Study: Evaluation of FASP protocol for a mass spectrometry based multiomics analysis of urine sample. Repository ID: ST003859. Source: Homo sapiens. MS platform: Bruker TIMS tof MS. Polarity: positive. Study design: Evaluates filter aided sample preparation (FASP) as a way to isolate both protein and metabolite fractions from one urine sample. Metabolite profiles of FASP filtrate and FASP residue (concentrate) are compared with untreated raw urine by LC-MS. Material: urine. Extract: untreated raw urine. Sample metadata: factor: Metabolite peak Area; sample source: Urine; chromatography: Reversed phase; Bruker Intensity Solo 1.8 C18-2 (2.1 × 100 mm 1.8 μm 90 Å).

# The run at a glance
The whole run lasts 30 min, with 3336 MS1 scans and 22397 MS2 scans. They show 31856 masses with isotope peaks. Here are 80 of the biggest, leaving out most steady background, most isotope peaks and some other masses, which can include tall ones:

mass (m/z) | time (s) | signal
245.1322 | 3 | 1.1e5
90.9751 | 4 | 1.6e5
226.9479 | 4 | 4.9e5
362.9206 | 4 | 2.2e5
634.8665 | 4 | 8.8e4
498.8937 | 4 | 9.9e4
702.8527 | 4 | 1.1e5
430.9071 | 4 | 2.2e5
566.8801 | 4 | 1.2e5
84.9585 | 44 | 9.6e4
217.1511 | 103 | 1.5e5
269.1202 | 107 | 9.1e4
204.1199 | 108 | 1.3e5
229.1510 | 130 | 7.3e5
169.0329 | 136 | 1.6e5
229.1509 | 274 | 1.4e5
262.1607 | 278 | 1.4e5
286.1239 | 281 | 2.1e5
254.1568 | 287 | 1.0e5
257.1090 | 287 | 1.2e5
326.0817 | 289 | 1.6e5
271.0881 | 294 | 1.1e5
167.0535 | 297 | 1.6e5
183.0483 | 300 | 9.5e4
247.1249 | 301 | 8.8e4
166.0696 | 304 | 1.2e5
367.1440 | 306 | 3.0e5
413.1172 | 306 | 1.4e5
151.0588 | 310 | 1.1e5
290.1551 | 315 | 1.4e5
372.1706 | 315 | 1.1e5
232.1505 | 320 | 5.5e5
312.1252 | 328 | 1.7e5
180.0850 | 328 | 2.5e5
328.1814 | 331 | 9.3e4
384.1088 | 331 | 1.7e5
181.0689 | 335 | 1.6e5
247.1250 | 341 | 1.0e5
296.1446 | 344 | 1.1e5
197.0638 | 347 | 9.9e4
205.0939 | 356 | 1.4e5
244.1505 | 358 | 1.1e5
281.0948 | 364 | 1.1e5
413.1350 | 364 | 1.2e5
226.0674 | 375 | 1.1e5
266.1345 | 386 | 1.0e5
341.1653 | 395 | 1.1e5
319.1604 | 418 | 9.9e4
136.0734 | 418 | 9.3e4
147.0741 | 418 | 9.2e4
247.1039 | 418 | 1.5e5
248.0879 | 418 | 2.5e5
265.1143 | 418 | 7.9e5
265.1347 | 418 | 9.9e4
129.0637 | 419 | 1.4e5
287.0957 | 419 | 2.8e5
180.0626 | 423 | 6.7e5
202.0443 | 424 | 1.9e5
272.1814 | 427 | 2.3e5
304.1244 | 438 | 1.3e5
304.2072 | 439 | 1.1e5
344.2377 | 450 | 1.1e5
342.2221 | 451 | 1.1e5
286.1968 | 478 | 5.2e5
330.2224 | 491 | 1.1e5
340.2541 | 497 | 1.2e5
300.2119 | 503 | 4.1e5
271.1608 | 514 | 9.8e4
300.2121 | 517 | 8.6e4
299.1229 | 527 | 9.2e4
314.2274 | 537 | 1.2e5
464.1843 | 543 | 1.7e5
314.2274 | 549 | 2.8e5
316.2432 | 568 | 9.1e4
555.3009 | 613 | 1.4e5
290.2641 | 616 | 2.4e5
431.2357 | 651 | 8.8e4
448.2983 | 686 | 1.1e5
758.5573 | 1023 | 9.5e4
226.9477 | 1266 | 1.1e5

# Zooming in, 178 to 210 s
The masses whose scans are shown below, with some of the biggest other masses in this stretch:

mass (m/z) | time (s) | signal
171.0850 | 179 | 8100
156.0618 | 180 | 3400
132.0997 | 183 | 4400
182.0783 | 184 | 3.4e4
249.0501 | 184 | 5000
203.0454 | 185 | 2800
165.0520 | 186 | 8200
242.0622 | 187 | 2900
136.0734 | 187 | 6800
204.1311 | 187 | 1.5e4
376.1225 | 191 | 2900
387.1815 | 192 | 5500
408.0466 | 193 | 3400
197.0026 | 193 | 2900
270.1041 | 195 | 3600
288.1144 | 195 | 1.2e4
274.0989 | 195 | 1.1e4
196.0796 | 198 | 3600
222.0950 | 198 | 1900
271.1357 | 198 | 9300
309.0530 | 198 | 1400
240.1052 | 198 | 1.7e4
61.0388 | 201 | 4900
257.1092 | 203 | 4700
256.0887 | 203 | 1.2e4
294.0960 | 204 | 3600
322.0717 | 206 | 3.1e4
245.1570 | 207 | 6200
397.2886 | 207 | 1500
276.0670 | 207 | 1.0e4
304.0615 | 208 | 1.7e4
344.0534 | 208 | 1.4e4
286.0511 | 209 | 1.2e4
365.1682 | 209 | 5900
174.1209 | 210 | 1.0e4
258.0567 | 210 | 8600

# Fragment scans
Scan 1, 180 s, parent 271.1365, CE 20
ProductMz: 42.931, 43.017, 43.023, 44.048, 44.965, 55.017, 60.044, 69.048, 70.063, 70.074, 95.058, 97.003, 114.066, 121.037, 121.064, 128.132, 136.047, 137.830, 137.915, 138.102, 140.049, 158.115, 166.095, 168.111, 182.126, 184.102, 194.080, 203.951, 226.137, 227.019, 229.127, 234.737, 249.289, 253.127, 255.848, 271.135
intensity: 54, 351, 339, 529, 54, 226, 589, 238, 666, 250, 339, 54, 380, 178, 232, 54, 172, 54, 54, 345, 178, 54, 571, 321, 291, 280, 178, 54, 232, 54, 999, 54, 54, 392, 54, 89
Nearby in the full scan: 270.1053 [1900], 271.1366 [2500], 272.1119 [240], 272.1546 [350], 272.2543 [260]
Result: Tentative composition C11H19N4O4+. A better scan would help confirm this.
Peak assignments:
  253.127 C11H17N4O3+ loss of H2O
  229.127 C9H17N4O3+ loss of C2H2O
  194.080 C10H12NO3+ loss of CH7N3O
  182.126 C9H16N3O+ loss of C2H3NO3
  168.111 C8H14N3O+
  166.095 C8H12N3O+
  140.049 C10H6N+
  138.102 C7H12N3+
  121.064 C8H9O+
  121.037 C6H5N2O+
  114.066 C4H8N3O+
  97.003 C3HN2O2+
  95.058 C5H7N2+
  70.063 C4H8N+
  60.044 C2H6NO+
  55.017 C3H3O+
  44.048 C2H6N+
  43.017 C2H3O+

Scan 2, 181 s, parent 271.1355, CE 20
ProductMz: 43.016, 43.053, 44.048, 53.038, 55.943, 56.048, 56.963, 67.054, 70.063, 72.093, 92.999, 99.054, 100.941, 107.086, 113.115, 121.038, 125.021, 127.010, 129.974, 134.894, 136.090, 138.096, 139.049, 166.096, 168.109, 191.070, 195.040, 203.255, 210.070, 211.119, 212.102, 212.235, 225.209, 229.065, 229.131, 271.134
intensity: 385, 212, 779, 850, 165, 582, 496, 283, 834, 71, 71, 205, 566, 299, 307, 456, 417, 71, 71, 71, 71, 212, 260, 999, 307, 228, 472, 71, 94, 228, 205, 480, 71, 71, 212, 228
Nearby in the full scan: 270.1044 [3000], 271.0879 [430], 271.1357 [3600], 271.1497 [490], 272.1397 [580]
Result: Tentative composition C11H19N4O4+. A better scan would help confirm this.
Peak assignments:
  229.131 C9H17N4O3+ loss of C2H2O
  212.102 C9H14N3O3+ loss of C2H5NO
  211.119 C9H15N4O2+ loss of C2H4O2
  166.096 C8H12N3O+
  139.049 C6H7N2O2+
  121.038 C6H5N2O+
  107.086 C8H11+
  99.054 C4H7N2O+
  70.063 C4H8N+
  67.054 C5H7+
  56.048 C3H6N+
  53.038 C4H5+
  44.048 C2H6N+
  43.053 C3H7+

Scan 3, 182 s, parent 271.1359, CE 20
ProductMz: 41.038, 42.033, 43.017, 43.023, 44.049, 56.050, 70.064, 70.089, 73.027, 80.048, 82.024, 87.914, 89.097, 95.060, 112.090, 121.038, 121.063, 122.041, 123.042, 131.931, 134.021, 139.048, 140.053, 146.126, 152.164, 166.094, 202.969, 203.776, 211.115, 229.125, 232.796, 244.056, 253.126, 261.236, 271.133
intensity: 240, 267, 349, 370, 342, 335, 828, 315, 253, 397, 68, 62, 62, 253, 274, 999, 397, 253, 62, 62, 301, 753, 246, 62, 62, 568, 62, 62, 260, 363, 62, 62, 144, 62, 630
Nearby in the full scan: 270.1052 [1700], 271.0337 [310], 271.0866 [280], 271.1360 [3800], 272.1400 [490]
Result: Mass differences fit H2O to 253.126, C2H2O to 229.125, C2H4O2 to 211.115. Low-mass fragments fit 89.097 C5H13O+, 73.027 C3H5O2+, 70.064 C4H8N+, 56.050 C3H6N+, 44.049 C2H6N+, 43.017 C2H3O+, 42.033 C2H4N+, 41.038 C3H5+. Ranked ion formulas (unconfirmed): C9H20N4NaO4+ 0.10. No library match.

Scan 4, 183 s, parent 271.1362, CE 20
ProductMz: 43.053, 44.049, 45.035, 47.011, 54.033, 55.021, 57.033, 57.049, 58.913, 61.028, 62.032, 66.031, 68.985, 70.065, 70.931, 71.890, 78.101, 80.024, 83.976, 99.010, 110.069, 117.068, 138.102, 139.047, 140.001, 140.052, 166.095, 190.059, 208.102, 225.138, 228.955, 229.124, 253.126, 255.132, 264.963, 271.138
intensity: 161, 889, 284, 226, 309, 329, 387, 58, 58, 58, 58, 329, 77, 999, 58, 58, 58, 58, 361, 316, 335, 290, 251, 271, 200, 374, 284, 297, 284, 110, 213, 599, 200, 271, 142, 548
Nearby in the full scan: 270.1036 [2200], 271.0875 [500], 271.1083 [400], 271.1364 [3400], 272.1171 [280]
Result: Mass differences fit H2O to 253.126. Low-mass fragments fit 70.065 C4H8N+, 61.028 C2H5O2+, 57.033 C3H5O+, 54.033 C3H4N+, 44.049 C2H6N+, 43.053 C3H7+. No formula scored well. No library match.

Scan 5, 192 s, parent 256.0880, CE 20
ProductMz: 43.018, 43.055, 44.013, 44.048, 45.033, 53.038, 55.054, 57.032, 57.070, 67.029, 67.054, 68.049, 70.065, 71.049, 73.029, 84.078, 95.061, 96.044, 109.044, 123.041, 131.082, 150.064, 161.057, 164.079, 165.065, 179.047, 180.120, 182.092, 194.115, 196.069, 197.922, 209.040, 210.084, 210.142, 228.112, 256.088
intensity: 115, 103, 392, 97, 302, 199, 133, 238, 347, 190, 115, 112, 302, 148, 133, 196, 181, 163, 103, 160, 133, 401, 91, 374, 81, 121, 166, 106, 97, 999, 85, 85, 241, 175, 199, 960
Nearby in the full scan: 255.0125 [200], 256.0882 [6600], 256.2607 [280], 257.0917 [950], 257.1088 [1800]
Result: Mass differences fit CH2O2 to 210.084, C2H4O2 to 196.069. Low-mass fragments fit 95.061 C5H7N2+, 73.029 C3H5O2+, 70.065 C4H8N+, 67.029 C3H3N2+, 57.070 C4H9+, 57.032 C3H5O+, 55.054 C4H7+, 45.033 C2H5O+, 44.048 C2H6N+, 43.055 C3H7+, 43.018 C2H3O+. No formula scored well. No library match.

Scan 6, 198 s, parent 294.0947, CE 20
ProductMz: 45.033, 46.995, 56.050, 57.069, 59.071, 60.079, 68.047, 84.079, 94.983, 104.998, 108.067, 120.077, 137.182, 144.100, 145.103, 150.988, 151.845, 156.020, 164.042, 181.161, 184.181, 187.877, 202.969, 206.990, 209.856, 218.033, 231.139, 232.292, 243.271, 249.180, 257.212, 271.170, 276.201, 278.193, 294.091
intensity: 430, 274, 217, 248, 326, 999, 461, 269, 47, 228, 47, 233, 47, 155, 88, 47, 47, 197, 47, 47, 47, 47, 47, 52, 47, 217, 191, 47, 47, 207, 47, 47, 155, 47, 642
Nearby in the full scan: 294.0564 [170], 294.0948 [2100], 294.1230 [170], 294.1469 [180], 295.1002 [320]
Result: Low-mass fragments fit 84.079 C5H10N+, 60.079 C3H10N+, 57.069 C4H9+, 56.050 C3H6N+, 45.033 C2H5O+. No formula scored well. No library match.

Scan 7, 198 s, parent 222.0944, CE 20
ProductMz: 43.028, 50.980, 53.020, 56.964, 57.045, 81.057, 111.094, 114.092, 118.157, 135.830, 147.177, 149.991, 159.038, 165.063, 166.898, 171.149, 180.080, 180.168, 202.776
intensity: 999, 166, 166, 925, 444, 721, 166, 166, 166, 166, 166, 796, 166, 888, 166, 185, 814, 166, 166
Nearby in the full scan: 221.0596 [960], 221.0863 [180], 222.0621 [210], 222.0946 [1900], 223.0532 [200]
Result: Low-mass fragments fit 57.045 C2H5N2+. No formula scored well. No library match.

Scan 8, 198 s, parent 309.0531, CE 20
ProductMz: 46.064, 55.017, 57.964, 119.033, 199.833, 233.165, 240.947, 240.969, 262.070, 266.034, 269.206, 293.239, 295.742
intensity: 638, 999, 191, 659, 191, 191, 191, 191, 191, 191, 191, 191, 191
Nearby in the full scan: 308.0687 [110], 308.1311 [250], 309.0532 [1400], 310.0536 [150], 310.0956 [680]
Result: Low-mass fragments fit 55.017 C3H3O+, 46.064 C2H8N+. Ranked ion formulas (unconfirmed): C13H13N2O5S+ 0.10. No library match.

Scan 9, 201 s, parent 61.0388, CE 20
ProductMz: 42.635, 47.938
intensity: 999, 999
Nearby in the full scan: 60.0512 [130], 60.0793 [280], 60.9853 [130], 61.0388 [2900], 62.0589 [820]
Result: Composition CH5N2O+; not identified further. A better scan would help confirm this. Some main peaks are unassigned, so the spectrum may be mixed.

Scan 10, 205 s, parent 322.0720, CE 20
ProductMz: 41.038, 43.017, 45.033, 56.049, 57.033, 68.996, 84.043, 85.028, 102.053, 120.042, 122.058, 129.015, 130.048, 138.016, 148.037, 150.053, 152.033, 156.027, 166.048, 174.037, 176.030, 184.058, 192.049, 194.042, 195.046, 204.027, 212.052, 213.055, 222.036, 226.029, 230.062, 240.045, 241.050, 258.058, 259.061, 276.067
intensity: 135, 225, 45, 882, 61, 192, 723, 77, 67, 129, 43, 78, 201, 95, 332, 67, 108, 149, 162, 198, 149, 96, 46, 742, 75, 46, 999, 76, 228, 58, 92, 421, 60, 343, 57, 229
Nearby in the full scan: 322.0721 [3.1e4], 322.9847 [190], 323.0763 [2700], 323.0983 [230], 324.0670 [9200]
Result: Ion C11H16NO10+, likely [M+H]+ of C11H15NO10; structure open.
Structure candidates for C11H15NO10 [M+H]+, most likely first:
  O=C(O)CCC(NC(=O)CC(O)(CC(=O)O)C(=O)O)C(=O)O: 0.10
  O=C(O)CCC(NC(=O)C(O)(CC(=O)O)CC(=O)O)C(=O)O: 0.07
  something else: 0.83
Peak assignments:
  276.067 C10H14NO8+ loss of CH2O2
  258.058 C10H12NO7+ loss of CH2O2 + H2O
  204.027 C10H6NO4+
  192.049 C6H10NO6+
  174.037 C6H8NO5+
  166.048 C8H8NO3+
  156.027 C6H6NO4+
  152.033 C7H6NO3+
  150.053 C8H8NO2+
  148.037 C8H6NO2+
  138.016 C6H4NO3+
  130.048 C5H8NO3+
  122.058 C7H8NO+
  120.042 C7H6NO+
  102.053 C4H8NO2+
  85.028 C4H5O2+
  84.043 C4H6NO+
  68.996 C3HO2+
  57.033 C3H5O+
  56.049 C3H6N+
  45.033 C2H5O+
  43.017 C2H3O+
  41.038 C3H5+

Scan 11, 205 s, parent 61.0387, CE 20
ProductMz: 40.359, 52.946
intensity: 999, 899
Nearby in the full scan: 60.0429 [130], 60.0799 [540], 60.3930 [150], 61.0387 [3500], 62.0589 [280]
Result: Composition CH5N2O+; not identified further. A better scan would help confirm this. Some main peaks are unassigned, so the spectrum may be mixed.

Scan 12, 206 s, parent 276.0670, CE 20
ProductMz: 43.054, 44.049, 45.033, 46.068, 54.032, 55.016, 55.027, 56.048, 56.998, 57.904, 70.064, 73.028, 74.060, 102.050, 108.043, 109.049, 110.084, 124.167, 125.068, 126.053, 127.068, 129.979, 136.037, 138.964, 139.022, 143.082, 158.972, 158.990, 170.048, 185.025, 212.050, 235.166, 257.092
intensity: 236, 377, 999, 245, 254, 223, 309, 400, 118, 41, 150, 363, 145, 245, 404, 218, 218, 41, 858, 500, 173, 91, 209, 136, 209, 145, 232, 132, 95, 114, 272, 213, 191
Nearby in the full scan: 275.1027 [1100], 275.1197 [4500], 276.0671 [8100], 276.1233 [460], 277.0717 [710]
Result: Appears at about the same time as scan 10, whose fragments include this mass, so it may be a piece formed before the scan. Without that clue: Mass differences fit CH2O2 + H2O to 212.050. Low-mass fragments fit 74.060 C3H8NO+, 73.028 C3H5O2+, 70.064 C4H8N+, 56.998 C2HO2+, 56.048 C3H6N+, 55.027 C2H3N2+, 54.032 C3H4N+, 45.033 C2H5O+, 44.049 C2H6N+, 43.054 C3H7+. No formula scored well. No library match.

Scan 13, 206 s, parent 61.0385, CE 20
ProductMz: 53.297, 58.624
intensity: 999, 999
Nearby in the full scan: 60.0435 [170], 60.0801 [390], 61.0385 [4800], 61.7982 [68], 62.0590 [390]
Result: Composition CH5N2O+; not identified further. A better scan would help confirm this. Some main peaks are unassigned, so the spectrum may be mixed.

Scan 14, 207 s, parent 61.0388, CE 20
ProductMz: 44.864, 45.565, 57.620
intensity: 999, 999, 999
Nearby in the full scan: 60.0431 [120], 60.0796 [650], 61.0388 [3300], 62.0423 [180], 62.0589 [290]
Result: Composition CH5N2O+; not identified further. A better scan would help confirm this. Some main peaks are unassigned, so the spectrum may be mixed.

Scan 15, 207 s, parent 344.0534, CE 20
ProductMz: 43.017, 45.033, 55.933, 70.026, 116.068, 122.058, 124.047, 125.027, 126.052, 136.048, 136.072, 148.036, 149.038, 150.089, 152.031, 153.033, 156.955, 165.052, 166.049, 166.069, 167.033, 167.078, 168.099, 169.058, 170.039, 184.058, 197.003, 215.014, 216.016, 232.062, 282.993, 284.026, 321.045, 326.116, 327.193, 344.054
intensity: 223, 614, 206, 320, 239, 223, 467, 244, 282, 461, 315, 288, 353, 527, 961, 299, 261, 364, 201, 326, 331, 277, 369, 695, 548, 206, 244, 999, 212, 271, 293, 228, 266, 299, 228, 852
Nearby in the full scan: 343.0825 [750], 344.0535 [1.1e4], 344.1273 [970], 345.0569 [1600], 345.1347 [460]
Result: Comes out with scan 10, and together they fit one molecule, C11H15NO10, as [M+H]+ there and [M+Na]+ here. That would make the ion C11H15NNaO10+.
Peak assignments:
  344.054 C11H15NNaO10+ precursor
  215.014 C6H8NaO7+
  197.003 C6H6NaO6+
  166.069 C5H12NO5+
  166.049 C8H8NO3+
  165.052 C7H10NaO3+
  152.031 C5H7NNaO3+
  148.036 C6H7NNaO2+
  136.072 C6H11NNaO+
  126.052 C4H9NNaO2+
  116.068 C5H10NO2+
  70.026 CH5NNaO+
  45.033 C2H5O+
  43.017 C2H3O+

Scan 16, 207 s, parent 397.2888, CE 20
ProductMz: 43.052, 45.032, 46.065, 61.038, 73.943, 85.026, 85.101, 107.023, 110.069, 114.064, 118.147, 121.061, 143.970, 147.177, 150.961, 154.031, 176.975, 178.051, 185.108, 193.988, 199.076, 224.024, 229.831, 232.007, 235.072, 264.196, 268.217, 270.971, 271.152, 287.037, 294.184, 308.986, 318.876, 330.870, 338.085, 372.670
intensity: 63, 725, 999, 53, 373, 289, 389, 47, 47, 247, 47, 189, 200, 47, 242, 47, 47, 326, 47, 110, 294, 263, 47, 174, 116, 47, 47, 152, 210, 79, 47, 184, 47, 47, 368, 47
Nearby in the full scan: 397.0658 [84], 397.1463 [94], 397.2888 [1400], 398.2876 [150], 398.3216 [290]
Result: Low-mass fragments fit 114.064 C4H8N3O+, 85.101 C6H13+, 46.065 C2H8N+, 45.032 C2H5O+, 43.052 C3H7+. No formula scored well. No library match.

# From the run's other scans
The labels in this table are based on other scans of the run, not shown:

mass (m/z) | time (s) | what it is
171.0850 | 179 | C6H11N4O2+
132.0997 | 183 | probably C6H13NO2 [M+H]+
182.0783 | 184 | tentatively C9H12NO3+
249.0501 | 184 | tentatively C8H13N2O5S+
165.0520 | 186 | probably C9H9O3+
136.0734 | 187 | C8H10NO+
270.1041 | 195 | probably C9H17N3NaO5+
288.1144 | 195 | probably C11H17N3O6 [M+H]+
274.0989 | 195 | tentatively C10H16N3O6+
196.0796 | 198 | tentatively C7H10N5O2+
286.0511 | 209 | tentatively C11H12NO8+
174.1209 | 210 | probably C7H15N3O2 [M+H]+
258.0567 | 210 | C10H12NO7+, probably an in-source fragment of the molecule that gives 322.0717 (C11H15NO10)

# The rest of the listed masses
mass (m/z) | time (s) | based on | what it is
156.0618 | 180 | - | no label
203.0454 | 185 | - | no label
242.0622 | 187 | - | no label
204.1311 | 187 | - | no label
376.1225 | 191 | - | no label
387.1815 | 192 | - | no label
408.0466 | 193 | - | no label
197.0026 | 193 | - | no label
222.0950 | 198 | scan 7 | no label
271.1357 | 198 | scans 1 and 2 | tentatively C11H19N4O4+
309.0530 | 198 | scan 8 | no label
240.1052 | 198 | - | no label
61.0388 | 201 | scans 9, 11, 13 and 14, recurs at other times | probably CH5N2O+ (the spectrum may be mixed) (perhaps background, or a peak's tail)
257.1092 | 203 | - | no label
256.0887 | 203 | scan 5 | no label
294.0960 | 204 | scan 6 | no label
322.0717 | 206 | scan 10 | probably C11H15NO10 [M+H]+
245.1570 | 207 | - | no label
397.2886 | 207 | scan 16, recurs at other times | no label (perhaps background, or a peak's tail)
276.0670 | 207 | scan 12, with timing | probably an in-source fragment of the molecule that gives 322.0717 (C11H15NO10)
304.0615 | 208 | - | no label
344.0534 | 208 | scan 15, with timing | probably [M+Na]+ of the molecule that gives 322.0717 (C11H15NO10)
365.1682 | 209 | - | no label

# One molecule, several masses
- At 206 s, 4 masses probably come from one molecule, C11H15NO10: 322.0717 [M+H]+, 344.0534 [M+Na]+, 258.0567 fragment and 276.0670 fragment.